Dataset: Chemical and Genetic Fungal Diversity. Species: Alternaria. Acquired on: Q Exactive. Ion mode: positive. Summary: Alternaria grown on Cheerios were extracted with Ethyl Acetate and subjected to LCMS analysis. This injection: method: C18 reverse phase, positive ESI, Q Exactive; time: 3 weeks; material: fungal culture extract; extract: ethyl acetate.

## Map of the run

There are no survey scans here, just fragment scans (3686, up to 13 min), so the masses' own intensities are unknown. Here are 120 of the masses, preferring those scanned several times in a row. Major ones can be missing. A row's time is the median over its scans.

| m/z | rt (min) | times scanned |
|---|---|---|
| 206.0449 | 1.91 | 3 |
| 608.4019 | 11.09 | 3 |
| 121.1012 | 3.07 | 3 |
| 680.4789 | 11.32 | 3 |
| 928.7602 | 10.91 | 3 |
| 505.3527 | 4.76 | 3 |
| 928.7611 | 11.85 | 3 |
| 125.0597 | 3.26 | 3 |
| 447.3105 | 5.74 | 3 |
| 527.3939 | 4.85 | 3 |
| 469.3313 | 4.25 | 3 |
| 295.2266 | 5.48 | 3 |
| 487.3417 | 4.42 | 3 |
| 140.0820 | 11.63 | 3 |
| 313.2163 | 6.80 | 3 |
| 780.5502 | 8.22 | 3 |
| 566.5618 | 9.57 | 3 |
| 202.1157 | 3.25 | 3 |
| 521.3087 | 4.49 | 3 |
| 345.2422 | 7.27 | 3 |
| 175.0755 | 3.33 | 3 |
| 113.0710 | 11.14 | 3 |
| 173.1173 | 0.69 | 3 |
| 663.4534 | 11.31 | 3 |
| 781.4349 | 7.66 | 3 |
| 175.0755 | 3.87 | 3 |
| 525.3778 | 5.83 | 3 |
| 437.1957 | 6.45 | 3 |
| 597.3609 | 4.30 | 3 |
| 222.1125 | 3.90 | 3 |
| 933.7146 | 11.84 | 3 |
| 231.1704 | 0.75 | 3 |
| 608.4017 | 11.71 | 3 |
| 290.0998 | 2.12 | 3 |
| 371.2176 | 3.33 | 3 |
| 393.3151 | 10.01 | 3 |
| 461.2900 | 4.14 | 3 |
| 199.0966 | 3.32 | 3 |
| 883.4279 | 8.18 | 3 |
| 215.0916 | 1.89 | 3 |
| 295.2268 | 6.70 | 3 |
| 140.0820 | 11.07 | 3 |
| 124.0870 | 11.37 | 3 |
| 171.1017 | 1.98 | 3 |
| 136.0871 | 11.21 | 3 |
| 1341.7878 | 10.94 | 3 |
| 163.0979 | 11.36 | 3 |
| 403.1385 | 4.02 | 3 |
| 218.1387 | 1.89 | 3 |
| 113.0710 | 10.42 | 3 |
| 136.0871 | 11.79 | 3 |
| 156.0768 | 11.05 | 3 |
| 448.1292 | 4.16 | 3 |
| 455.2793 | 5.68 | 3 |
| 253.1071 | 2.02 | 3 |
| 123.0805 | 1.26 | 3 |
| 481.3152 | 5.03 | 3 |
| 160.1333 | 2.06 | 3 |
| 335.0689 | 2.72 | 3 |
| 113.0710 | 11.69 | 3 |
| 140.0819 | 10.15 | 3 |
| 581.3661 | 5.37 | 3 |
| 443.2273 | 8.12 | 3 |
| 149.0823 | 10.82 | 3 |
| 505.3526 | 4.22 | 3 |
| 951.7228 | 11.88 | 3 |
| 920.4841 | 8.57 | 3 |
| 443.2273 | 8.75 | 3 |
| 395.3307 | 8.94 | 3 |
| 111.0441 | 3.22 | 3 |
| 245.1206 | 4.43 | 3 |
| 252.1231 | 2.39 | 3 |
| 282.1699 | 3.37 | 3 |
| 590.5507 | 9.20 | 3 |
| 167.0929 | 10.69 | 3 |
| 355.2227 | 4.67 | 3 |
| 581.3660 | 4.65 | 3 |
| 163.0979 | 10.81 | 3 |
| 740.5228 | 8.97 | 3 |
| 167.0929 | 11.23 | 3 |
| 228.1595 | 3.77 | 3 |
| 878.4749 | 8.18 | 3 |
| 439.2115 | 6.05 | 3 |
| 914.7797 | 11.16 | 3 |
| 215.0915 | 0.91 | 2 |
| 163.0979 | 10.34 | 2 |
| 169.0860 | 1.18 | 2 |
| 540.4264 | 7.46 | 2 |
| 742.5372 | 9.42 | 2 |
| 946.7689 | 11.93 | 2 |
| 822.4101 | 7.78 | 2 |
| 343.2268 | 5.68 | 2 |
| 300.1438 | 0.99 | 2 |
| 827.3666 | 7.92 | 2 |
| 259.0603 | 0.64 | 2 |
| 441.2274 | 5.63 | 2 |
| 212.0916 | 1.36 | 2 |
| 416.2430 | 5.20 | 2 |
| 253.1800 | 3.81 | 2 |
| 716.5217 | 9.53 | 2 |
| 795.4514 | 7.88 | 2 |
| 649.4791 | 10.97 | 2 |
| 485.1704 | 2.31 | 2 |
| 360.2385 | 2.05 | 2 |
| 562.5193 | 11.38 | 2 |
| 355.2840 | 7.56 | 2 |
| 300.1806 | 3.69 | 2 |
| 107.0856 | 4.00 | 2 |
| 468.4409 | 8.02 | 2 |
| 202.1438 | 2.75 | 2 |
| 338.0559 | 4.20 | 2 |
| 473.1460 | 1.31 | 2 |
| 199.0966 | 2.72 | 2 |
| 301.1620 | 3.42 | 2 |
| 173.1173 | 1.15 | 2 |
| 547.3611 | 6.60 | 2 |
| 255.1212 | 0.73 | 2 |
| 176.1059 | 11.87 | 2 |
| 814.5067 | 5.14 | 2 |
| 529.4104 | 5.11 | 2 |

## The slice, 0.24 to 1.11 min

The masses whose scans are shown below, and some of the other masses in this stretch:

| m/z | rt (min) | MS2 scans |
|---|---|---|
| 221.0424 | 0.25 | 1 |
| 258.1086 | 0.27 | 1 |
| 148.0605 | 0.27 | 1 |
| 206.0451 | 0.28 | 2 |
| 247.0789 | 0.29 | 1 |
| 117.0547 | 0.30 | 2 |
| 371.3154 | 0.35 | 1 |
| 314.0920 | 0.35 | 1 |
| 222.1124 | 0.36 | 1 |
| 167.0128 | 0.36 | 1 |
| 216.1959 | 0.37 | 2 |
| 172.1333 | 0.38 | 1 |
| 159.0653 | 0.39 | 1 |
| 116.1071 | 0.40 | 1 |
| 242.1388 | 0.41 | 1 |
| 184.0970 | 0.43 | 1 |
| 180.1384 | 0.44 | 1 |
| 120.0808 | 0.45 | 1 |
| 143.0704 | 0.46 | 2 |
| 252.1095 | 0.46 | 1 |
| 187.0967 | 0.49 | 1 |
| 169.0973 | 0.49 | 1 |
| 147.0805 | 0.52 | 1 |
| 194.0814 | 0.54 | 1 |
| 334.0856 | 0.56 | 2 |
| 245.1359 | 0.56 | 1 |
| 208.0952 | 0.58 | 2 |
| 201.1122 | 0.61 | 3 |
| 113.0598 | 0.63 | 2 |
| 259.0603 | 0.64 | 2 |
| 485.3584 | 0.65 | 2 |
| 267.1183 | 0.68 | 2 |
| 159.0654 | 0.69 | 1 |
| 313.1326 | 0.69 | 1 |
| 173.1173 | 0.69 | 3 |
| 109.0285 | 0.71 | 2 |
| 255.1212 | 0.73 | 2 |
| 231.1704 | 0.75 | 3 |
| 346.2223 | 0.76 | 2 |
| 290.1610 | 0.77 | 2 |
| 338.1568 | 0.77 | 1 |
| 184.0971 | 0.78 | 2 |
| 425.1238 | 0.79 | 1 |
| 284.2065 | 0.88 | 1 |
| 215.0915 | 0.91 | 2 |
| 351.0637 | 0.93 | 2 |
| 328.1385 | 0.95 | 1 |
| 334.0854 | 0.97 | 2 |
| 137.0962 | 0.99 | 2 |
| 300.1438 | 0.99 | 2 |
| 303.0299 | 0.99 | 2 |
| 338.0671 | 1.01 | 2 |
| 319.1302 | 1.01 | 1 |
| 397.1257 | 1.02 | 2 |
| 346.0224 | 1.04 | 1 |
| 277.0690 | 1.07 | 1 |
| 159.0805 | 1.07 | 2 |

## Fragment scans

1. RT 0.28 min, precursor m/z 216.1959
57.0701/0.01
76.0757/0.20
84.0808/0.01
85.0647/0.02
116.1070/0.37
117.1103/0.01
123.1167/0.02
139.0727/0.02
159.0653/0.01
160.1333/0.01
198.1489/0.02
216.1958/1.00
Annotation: Likely formula C12H25NO2 ([M+H]+, ion C12H26NO2+).
Assigned peaks:
- 76.0757 = C3H10NO+ (C9H16O lost)
- 85.0647 = C5H9O+ (C7H17NO lost)
- 116.1070 = C6H14NO+ (C6H12O lost)
- 123.1167 = C9H15+
- 216.1958 = C12H26NO2+ precursor

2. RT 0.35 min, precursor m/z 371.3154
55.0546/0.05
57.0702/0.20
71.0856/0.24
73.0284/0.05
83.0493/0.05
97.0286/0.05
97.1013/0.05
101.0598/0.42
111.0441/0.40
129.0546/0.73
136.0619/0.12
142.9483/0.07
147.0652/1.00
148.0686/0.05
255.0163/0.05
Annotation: C22H42O4, [M+H]+: Di(2-ethylhexyl) adipate or an isomer (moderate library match). CCCCC(CC)COC(=O)CCCCC(=O)OCC(CC)CCCC.
Assigned peaks:
- 55.0546 = C4H7+
- 57.0702 = C4H9+
- 71.0856 = C5H11+
- 101.0598 = C5H9O2+
- 111.0441 = C6H7O2+
- 129.0546 = C6H9O3+
- 147.0652 = C6H11O4+

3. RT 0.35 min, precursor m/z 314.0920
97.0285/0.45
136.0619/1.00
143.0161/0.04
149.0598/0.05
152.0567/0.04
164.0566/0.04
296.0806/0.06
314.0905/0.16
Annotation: Level 2: 5'-Deoxy-5'-(methylsulfinyl)adenosine | C11H15N5O4S | [M+H]+ | CS(=O)CC1OC(n2cnc3c(N)ncnc32)C(O)C1O.
Assigned peaks:
- 97.0285 = C5H5O2+
- 136.0619 = C5H6N5+ protonated adenine
- 143.0161 = C6H7O2S+ (C5H9N5O2 lost)
- 164.0566 = C6H6N5O+ (C5H10O3S lost)
- 314.0905 = C11H16N5O4S+ precursor

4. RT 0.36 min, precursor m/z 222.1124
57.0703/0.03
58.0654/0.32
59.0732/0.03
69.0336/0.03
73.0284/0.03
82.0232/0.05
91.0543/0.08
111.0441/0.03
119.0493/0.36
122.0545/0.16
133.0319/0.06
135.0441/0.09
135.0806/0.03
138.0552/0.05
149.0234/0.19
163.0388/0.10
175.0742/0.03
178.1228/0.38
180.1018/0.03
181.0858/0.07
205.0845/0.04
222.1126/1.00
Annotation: The ion is C12H16NO3+.
Assigned peaks:
- 57.0703 = C4H9+ (C8H7NO3 lost)
- 69.0336 = C4H5O+ (C8H11NO2 lost)
- 73.0284 = C3H5O2+ (C9H11NO lost)
- 91.0543 = C7H7+ (C5H9NO3 lost)
- 111.0441 = C6H7O2+ (C6H9NO lost)
- 119.0493 = C8H7O+ (C4H9NO2 lost)
- 135.0441 = C8H7O2+ (C4H9NO lost)
- 135.0806 = C9H11O+ (C3H5NO2 lost)
- 149.0234 = C8H5O3+ (C4H11N lost)
- 163.0388 = C9H7O3+ (C3H9N lost)
- 178.1228 = C11H16NO+ (CO2 lost)
- 180.1018 = C10H14NO2+ (C2H2O lost)
- 181.0858 = C10H13O3+ (C2H3N lost)
- 222.1126 = C12H16NO3+ precursor

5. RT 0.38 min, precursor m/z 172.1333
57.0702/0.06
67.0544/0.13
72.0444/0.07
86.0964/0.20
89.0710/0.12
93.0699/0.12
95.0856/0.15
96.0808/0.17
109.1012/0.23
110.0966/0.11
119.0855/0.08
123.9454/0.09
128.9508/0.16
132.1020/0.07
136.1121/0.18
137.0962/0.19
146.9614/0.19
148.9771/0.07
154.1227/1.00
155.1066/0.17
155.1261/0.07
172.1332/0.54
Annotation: Likely formula C9H17NO2 ([M+H]+, ion C9H18NO2+).
Chance of each structure for C9H17NO2 [M+H]+:
- gabapentin, NCC1(CC(=O)O)CCCCC1 (14%)
- 5-amino-7-methyloctane-2,6-dione, CC(=O)CCC(N)C(=O)C(C)C (4%)
- not listed (82%)
Assigned peaks:
- 57.0702 = C4H9+ (C5H9NO2 lost)
- 67.0544 = C5H7+ (C4H11NO2 lost)
- 72.0444 = C3H6NO+ (C6H12O lost)
- 86.0964 = C5H12N+ (C4H6O2 lost)
- 93.0699 = C7H9+
- 95.0856 = C7H11+ (C2H7NO2 lost)
- 96.0808 = C6H10N+ (C3H8O2 lost)
- 109.1012 = C8H13+ (CH5NO2 lost)
- 110.0966 = C7H12N+ (C2H6O2 lost)
- 119.0855 = C9H11+ (2 H2O + NH3 lost)
- 132.1020 = C6H14NO2+ (C3H4 lost)
- 136.1121 = C9H14N+ (2 H2O lost)
- 137.0962 = C9H13O+ (H2O + NH3 lost)
- 154.1227 = C9H16NO+ (H2O lost)
- 155.1066 = C9H15O2+ (NH3 lost)
- 172.1332 = C9H18NO2+ precursor

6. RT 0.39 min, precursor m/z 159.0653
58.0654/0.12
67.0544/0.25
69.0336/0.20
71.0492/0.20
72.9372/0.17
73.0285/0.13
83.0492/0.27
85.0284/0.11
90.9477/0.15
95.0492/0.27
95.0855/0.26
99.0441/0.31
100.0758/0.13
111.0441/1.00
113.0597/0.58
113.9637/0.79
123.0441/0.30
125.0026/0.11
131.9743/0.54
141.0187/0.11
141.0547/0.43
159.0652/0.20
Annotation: The ion is C7H11O4+.
Assigned peaks:
- 67.0544 = C5H7+ (C2H4O4 lost)
- 69.0336 = C4H5O+ (C3H6O3 lost)
- 71.0492 = C4H7O+ (C3H4O3 lost)
- 73.0285 = C3H5O2+ (C4H6O2 lost)
- 83.0492 = C5H7O+ (C2H4O3 lost)
- 85.0284 = C4H5O2+ (C3H6O2 lost)
- 95.0492 = C6H7O+ (CH2O2 + H2O lost)
- 99.0441 = C5H7O2+ (C2H4O2 lost)
- 111.0441 = C6H7O2+ (CH4O2 lost)
- 113.0597 = C6H9O2+ (CH2O2 lost)
- 123.0441 = C7H7O2+ (2 H2O lost)
- 141.0547 = C7H9O3+ (H2O lost)
- 159.0652 = C7H11O4+ precursor

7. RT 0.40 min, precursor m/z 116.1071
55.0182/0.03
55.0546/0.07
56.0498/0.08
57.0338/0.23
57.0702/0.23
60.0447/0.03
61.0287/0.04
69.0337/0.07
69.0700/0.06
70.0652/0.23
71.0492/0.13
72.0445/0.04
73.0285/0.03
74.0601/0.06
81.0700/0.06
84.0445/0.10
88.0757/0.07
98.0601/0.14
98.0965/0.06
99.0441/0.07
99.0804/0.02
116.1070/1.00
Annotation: The ion is C6H14NO+. Possibly formed in the source.
Assigned peaks:
- 55.0182 = C3H3O+
- 55.0546 = C4H7+ (C2H7NO lost)
- 56.0498 = C3H6N+ (C3H8O lost)
- 57.0338 = C3H5O+ (C3H9N lost)
- 57.0702 = C4H9+ (C2H5NO lost)
- 60.0447 = C2H6NO+ (C4H8 lost)
- 69.0700 = C5H9+ (CH5NO lost)
- 70.0652 = C4H8N+ (C2H6O lost)
- 71.0492 = C4H7O+ (C2H7N lost)
- 72.0445 = C3H6NO+ (C3H8 lost)
- 74.0601 = C3H8NO+ (C3H6 lost)
- 81.0700 = C6H9+ (H2O + NH3 lost)
- 88.0757 = C4H10NO+ (C2H4 lost)
- 98.0965 = C6H12N+ (H2O lost)
- 99.0804 = C6H11O+ (NH3 lost)
- 116.1070 = C6H14NO+ precursor

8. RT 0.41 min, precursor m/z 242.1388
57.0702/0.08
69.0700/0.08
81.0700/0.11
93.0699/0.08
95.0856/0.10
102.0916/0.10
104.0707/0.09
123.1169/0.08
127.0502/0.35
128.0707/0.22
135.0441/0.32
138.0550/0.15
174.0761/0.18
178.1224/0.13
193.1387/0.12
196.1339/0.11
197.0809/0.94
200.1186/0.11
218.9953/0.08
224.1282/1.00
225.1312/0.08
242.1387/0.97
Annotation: The ion is C12H20NO4+.
Assigned peaks:
- 57.0702 = C4H9+ (C8H11NO4 lost)
- 69.0700 = C5H9+ (C7H11NO4 lost)
- 81.0700 = C6H9+ (C6H11NO4 lost)
- 93.0699 = C7H9+ (C5H11NO4 lost)
- 95.0856 = C7H11+ (C5H9NO4 lost)
- 123.1169 = C9H15+ (C3H5NO4 lost)
- 174.0761 = C7H12NO4+ (C5H8 lost)
- 178.1224 = C11H16NO+ (CH2O2 + H2O lost)
- 196.1339 = C11H18NO2+ (CH2O2 lost)
- 197.0809 = C10H13O4+ (C2H7N lost)
- 224.1282 = C12H18NO3+ (H2O lost)
- 242.1387 = C12H20NO4+ precursor

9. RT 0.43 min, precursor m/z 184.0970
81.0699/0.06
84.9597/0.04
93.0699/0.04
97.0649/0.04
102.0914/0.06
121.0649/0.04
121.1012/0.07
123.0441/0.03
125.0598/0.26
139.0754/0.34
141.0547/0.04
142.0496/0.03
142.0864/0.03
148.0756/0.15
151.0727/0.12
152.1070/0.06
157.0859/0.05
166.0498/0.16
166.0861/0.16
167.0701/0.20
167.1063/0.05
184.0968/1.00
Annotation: The ion is C9H14NO3+.
Assigned peaks:
- 81.0699 = C6H9+ (C3H5NO3 lost)
- 93.0699 = C7H9+ (C2H5NO3 lost)
- 97.0649 = C6H9O+ (C3H5NO2 lost)
- 102.0914 = C5H12NO+ (C4H2O2 lost)
- 121.0649 = C8H9O+ (CH5NO2 lost)
- 123.0441 = C7H7O2+ (C2H7NO lost)
- 125.0598 = C7H9O2+ (C2H5NO lost)
- 139.0754 = C8H11O2+ (CH3NO lost)
- 141.0547 = C7H9O3+ (C2H5N lost)
- 142.0496 = C6H8NO3+ (C3H6 lost)
- 142.0864 = C7H12NO2+ (C2H2O lost)
- 148.0756 = C9H10NO+ (2 H2O lost)
- 157.0859 = C8H13O3+ (HCN lost)
- 166.0861 = C9H12NO2+ (H2O lost)
- 167.0701 = C9H11O3+ (NH3 lost)
- 184.0968 = C9H14NO3+ precursor

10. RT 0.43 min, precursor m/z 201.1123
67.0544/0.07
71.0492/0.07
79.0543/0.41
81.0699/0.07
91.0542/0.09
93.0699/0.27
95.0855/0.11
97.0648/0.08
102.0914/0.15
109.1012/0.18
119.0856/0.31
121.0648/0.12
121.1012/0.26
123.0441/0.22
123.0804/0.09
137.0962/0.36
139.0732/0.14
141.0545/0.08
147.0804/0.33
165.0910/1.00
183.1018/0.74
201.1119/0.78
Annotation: The ion is C10H17O4+.
Assigned peaks:
- 67.0544 = C5H7+ (C5H10O4 lost)
- 71.0492 = C4H7O+ (C6H10O3 lost)
- 79.0543 = C6H7+ (C4H10O4 lost)
- 81.0699 = C6H9+ (C4H8O4 lost)
- 91.0542 = C7H7+
- 93.0699 = C7H9+ (C3H8O4 lost)
- 95.0855 = C7H11+ (C3H6O4 lost)
- 97.0648 = C6H9O+ (C4H8O3 lost)
- 109.1012 = C8H13+ (C2H4O4 lost)
- 119.0856 = C9H11+
- 121.0648 = C8H9O+
- 123.0441 = C7H7O2+
- 123.0804 = C8H11O+ (C2H6O3 lost)
- 137.0962 = C9H13O+ (CH2O2 + H2O lost)
- 141.0545 = C7H9O3+ (C3H8O lost)
- 147.0804 = C10H11O+ (3 H2O lost)
- 165.0910 = C10H13O2+ (2 H2O lost)
- 183.1018 = C10H15O3+ (H2O lost)
- 201.1119 = C10H17O4+ precursor

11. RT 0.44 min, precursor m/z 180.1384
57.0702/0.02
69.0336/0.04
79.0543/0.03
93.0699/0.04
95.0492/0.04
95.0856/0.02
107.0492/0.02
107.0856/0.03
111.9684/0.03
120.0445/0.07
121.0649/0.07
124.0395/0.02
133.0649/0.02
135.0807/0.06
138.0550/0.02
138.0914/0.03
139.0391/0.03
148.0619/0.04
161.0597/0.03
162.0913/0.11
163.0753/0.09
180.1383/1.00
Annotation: Tentative composition C11H18NO+.

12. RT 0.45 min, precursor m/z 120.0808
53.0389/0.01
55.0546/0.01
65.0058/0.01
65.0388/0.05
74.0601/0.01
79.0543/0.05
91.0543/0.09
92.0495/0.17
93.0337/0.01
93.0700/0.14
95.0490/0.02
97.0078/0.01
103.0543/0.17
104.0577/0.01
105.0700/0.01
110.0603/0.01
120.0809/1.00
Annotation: The ion is C8H10N+.
Assigned peaks:
- 53.0389 = C4H5+ (C4H5N lost)
- 65.0388 = C5H5+ (C3H5N lost)
- 79.0543 = C6H7+ (C2H3N lost)
- 91.0543 = C7H7+ (CH3N lost)
- 92.0495 = C6H6N+ (C2H4 lost)
- 93.0700 = C7H9+ (HCN lost)
- 103.0543 = C8H7+ (NH3 lost)
- 120.0809 = C8H10N+ precursor

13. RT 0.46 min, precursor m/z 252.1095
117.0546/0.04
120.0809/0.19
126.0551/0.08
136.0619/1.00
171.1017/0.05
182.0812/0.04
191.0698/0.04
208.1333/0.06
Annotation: Likely formula C10H13N5O3 ([M+H]+, ion C10H14N5O3+).
Assigned peaks:
- 117.0546 = C5H9O3+ (C5H5N5 lost)
- 120.0809 = C8H10N+ (C2H4N4O3 lost)
- 126.0551 = C6H8NO2+ (C4H6N4O lost)
- 136.0619 = C5H6N5+ (C5H8O3 lost)

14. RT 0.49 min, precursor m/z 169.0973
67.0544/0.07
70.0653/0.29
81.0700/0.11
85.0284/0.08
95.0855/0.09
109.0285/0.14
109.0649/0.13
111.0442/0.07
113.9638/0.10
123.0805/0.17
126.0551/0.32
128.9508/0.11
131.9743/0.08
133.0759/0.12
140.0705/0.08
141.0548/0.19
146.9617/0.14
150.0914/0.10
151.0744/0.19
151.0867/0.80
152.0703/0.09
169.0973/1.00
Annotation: The ion is C8H13N2O2+.
Assigned peaks:
- 67.0544 = C5H7+ (C3H6N2O2 lost)
- 70.0653 = C4H8N+ (C4H5NO2 lost)
- 81.0700 = C6H9+ (C2H4N2O2 lost)
- 85.0284 = C4H5O2+ (C4H8N2 lost)
- 95.0855 = C7H11+ (CH2N2O2 lost)
- 109.0285 = C6H5O2+ (C2H8N2 lost)
- 109.0649 = C7H9O+ (CH4N2O lost)
- 111.0442 = C6H7O2+ (C2H6N2 lost)
- 126.0551 = C6H8NO2+ (C2H5N lost)
- 133.0759 = C8H9N2+ (2 H2O lost)
- 140.0705 = C7H10NO2+ (CH3N lost)
- 151.0867 = C8H11N2O+ (H2O lost)
- 152.0703 = C8H10NO2+ (NH3 lost)
- 169.0973 = C8H13N2O2+ precursor

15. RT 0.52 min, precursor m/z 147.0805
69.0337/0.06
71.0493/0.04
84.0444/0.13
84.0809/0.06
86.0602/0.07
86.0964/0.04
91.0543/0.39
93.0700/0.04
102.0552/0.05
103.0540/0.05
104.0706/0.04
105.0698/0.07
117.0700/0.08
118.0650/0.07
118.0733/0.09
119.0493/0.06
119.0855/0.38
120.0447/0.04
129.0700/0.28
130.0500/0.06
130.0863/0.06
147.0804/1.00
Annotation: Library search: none. No formula scored well. Losses from the precursor: H2O to 129.0700, CO to 119.0855, CH2O to 117.0700, C2H2O to 105.0698. Fragments with one fitting formula: 129.0700 C10H9+, 119.0855 C9H11+, 118.0650 C8H8N+, 117.0700 C9H9+, 105.0698 C8H9+, 103.0540 C8H7+, 93.0700 C7H9+, 91.0543 C7H7+, 86.0964 C5H12N+, 84.0809 C5H10N+, 69.0337 C4H5O+. Often a marker: 91.0543 (benzyl or tropylium); isomers are possible.

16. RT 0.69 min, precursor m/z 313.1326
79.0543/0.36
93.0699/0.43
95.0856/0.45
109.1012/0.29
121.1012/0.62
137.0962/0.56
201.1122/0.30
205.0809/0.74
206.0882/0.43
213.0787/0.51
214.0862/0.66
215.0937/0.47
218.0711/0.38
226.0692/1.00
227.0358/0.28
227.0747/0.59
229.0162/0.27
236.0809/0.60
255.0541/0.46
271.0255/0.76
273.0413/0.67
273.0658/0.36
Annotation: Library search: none. No formula scored well. Fragments with one fitting formula: 137.0962 C9H13O+, 109.1012 C8H13+, 95.0856 C7H11+, 93.0699 C7H9+, 79.0543 C6H7+.

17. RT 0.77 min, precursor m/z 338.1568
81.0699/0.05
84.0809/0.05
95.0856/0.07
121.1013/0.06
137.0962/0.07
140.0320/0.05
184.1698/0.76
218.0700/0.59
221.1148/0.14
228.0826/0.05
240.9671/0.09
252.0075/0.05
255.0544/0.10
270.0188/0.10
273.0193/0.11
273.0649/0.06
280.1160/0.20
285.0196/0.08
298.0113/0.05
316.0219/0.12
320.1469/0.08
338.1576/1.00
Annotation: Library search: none. No formula scored well. Fragments with one fitting formula: 137.0962 C9H13O+, 95.0856 C7H11+, 84.0809 C5H10N+, 81.0699 C6H9+.

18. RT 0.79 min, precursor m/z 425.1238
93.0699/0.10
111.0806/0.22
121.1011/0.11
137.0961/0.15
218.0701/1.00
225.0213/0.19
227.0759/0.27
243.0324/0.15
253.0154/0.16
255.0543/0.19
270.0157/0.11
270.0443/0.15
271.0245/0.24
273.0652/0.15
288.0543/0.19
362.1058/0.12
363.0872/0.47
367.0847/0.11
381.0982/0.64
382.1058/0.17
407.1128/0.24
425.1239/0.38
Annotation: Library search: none. No formula scored well. Losses from the precursor: H2O to 407.1128. Fragments with one fitting formula: 137.0961 C9H13O+, 111.0806 C7H11O+, 93.0699 C7H9+.

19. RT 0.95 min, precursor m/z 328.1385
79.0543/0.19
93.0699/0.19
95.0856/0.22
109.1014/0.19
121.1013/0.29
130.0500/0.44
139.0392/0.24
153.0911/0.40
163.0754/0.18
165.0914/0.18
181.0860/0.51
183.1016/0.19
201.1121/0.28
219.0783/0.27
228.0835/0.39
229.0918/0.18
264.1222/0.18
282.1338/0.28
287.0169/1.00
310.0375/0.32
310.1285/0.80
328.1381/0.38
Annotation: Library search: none. No formula scored well. Losses from the precursor: H2O to 310.1285, CH2O2 to 282.1338, CH2O2 + H2O to 264.1222. Fragments with one fitting formula: 165.0914 C10H13O2+, 153.0911 C9H13O2+, 139.0392 C7H7O3+, 130.0500 C5H8NO3+, 109.1014 C8H13+, 95.0856 C7H11+, 93.0699 C7H9+, 79.0543 C6H7+.

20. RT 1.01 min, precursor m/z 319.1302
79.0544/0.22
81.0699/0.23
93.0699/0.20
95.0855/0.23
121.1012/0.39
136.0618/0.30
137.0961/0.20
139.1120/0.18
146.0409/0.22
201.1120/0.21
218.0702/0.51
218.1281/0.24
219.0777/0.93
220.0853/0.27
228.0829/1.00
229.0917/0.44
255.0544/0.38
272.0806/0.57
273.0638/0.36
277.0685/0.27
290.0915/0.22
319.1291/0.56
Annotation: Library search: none. No formula scored well. Fragments with one fitting formula: 139.1120 C9H15O+, 137.0961 C9H13O+, 136.0618 C5H6N5+, 95.0855 C7H11+, 93.0699 C7H9+, 81.0699 C6H9+, 79.0544 C6H7+. Often a marker: 136.0618 (protonated adenine); isomers are possible.

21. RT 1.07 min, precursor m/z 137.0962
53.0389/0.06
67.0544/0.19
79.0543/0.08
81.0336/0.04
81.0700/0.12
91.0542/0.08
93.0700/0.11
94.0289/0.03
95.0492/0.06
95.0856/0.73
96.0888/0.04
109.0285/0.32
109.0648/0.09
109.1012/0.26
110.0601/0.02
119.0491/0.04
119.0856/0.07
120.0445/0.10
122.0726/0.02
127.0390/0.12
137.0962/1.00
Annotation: The ion is C9H13O+.
Assigned peaks:
- 53.0389 = C4H5+ (C5H8O lost)
- 67.0544 = C5H7+ (C4H6O lost)
- 79.0543 = C6H7+ (C3H6O lost)
- 81.0336 = C5H5O+ (C4H8 lost)
- 81.0700 = C6H9+ (C3H4O lost)
- 91.0542 = C7H7+ (C2H6O lost)
- 93.0700 = C7H9+ (C2H4O lost)
- 95.0492 = C6H7O+ (C3H6 lost)
- 95.0856 = C7H11+ (C2H2O lost)
- 109.0648 = C7H9O+ (C2H4 lost)
- 109.1012 = C8H13+ (CO lost)
- 119.0856 = C9H11+ (H2O lost)
- 137.0962 = C9H13O+ precursor

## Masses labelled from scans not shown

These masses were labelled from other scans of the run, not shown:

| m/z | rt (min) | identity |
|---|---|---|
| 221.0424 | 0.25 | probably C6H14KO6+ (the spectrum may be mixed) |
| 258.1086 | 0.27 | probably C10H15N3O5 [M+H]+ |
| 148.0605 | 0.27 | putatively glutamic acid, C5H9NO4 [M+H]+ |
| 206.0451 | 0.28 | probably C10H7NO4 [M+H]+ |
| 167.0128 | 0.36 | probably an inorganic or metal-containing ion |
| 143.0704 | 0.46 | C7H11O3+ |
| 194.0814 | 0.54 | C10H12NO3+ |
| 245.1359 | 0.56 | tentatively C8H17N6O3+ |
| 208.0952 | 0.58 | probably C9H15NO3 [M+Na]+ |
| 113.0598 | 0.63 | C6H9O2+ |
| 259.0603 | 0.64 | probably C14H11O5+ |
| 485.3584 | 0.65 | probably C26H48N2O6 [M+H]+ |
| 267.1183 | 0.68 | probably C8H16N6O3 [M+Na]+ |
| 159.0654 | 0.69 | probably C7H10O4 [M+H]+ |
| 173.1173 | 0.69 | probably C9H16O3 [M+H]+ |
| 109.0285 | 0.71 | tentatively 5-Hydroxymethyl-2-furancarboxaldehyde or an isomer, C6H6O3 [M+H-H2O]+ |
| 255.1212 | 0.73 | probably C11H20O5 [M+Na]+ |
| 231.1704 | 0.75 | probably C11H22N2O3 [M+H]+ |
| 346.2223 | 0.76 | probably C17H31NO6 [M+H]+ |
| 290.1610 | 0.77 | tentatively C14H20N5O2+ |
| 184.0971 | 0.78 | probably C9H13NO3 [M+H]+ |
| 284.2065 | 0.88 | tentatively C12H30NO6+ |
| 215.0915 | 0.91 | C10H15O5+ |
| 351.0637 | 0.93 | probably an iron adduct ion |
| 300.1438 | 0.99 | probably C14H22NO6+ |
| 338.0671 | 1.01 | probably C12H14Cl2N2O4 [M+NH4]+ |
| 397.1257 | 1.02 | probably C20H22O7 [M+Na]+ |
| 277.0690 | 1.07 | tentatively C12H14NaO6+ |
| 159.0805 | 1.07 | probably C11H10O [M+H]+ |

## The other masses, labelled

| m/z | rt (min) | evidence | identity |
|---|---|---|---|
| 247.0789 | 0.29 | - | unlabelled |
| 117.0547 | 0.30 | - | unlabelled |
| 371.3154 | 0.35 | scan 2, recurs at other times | tentatively Di(2-ethylhexyl) adipate or an isomer, C22H42O4 [M+H]+, usually a lab contaminant (perhaps background, or a peak's tail) |
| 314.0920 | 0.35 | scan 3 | putatively 5'-Deoxy-5'-(methylsulfinyl)adenosine, C11H15N5O4S [M+H]+ |
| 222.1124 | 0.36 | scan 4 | C12H16NO3+ |
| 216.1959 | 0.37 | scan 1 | probably C12H25NO2 [M+H]+ |
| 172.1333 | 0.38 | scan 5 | probably C9H17NO2 [M+H]+ |
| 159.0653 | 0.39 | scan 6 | C7H11O4+ |
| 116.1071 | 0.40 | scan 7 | C6H14NO+ |
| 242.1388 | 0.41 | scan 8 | C12H20NO4+ |
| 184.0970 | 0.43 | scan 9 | C9H14NO3+ |
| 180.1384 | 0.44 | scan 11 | tentatively C11H18NO+ |
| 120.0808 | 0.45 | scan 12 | C8H10N+ |
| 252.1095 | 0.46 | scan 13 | probably C10H13N5O3 [M+H]+ |
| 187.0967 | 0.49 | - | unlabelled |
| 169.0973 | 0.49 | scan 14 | C8H13N2O2+ |
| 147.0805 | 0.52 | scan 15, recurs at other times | unlabelled (perhaps background, or a peak's tail) |
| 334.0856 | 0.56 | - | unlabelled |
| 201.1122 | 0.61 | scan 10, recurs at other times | C10H17O4+ (perhaps background, or a peak's tail) |
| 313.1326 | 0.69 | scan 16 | unlabelled |
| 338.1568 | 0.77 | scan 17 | unlabelled |
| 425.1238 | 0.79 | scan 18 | unlabelled |
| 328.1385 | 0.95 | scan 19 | unlabelled |
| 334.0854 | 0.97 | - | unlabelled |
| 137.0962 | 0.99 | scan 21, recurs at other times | C9H13O+ (perhaps background, or a peak's tail) |
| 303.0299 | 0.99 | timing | probably [M+H-H2O]+ of the molecule that gives 338.0671 (C12H14Cl2N2O4) |
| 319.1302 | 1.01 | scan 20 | unlabelled |
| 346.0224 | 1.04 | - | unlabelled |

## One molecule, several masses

- At 1.01 min, 2 masses probably come from one molecule, C12H14Cl2N2O4: 338.0671 [M+NH4]+ and 303.0299 [M+H-H2O]+.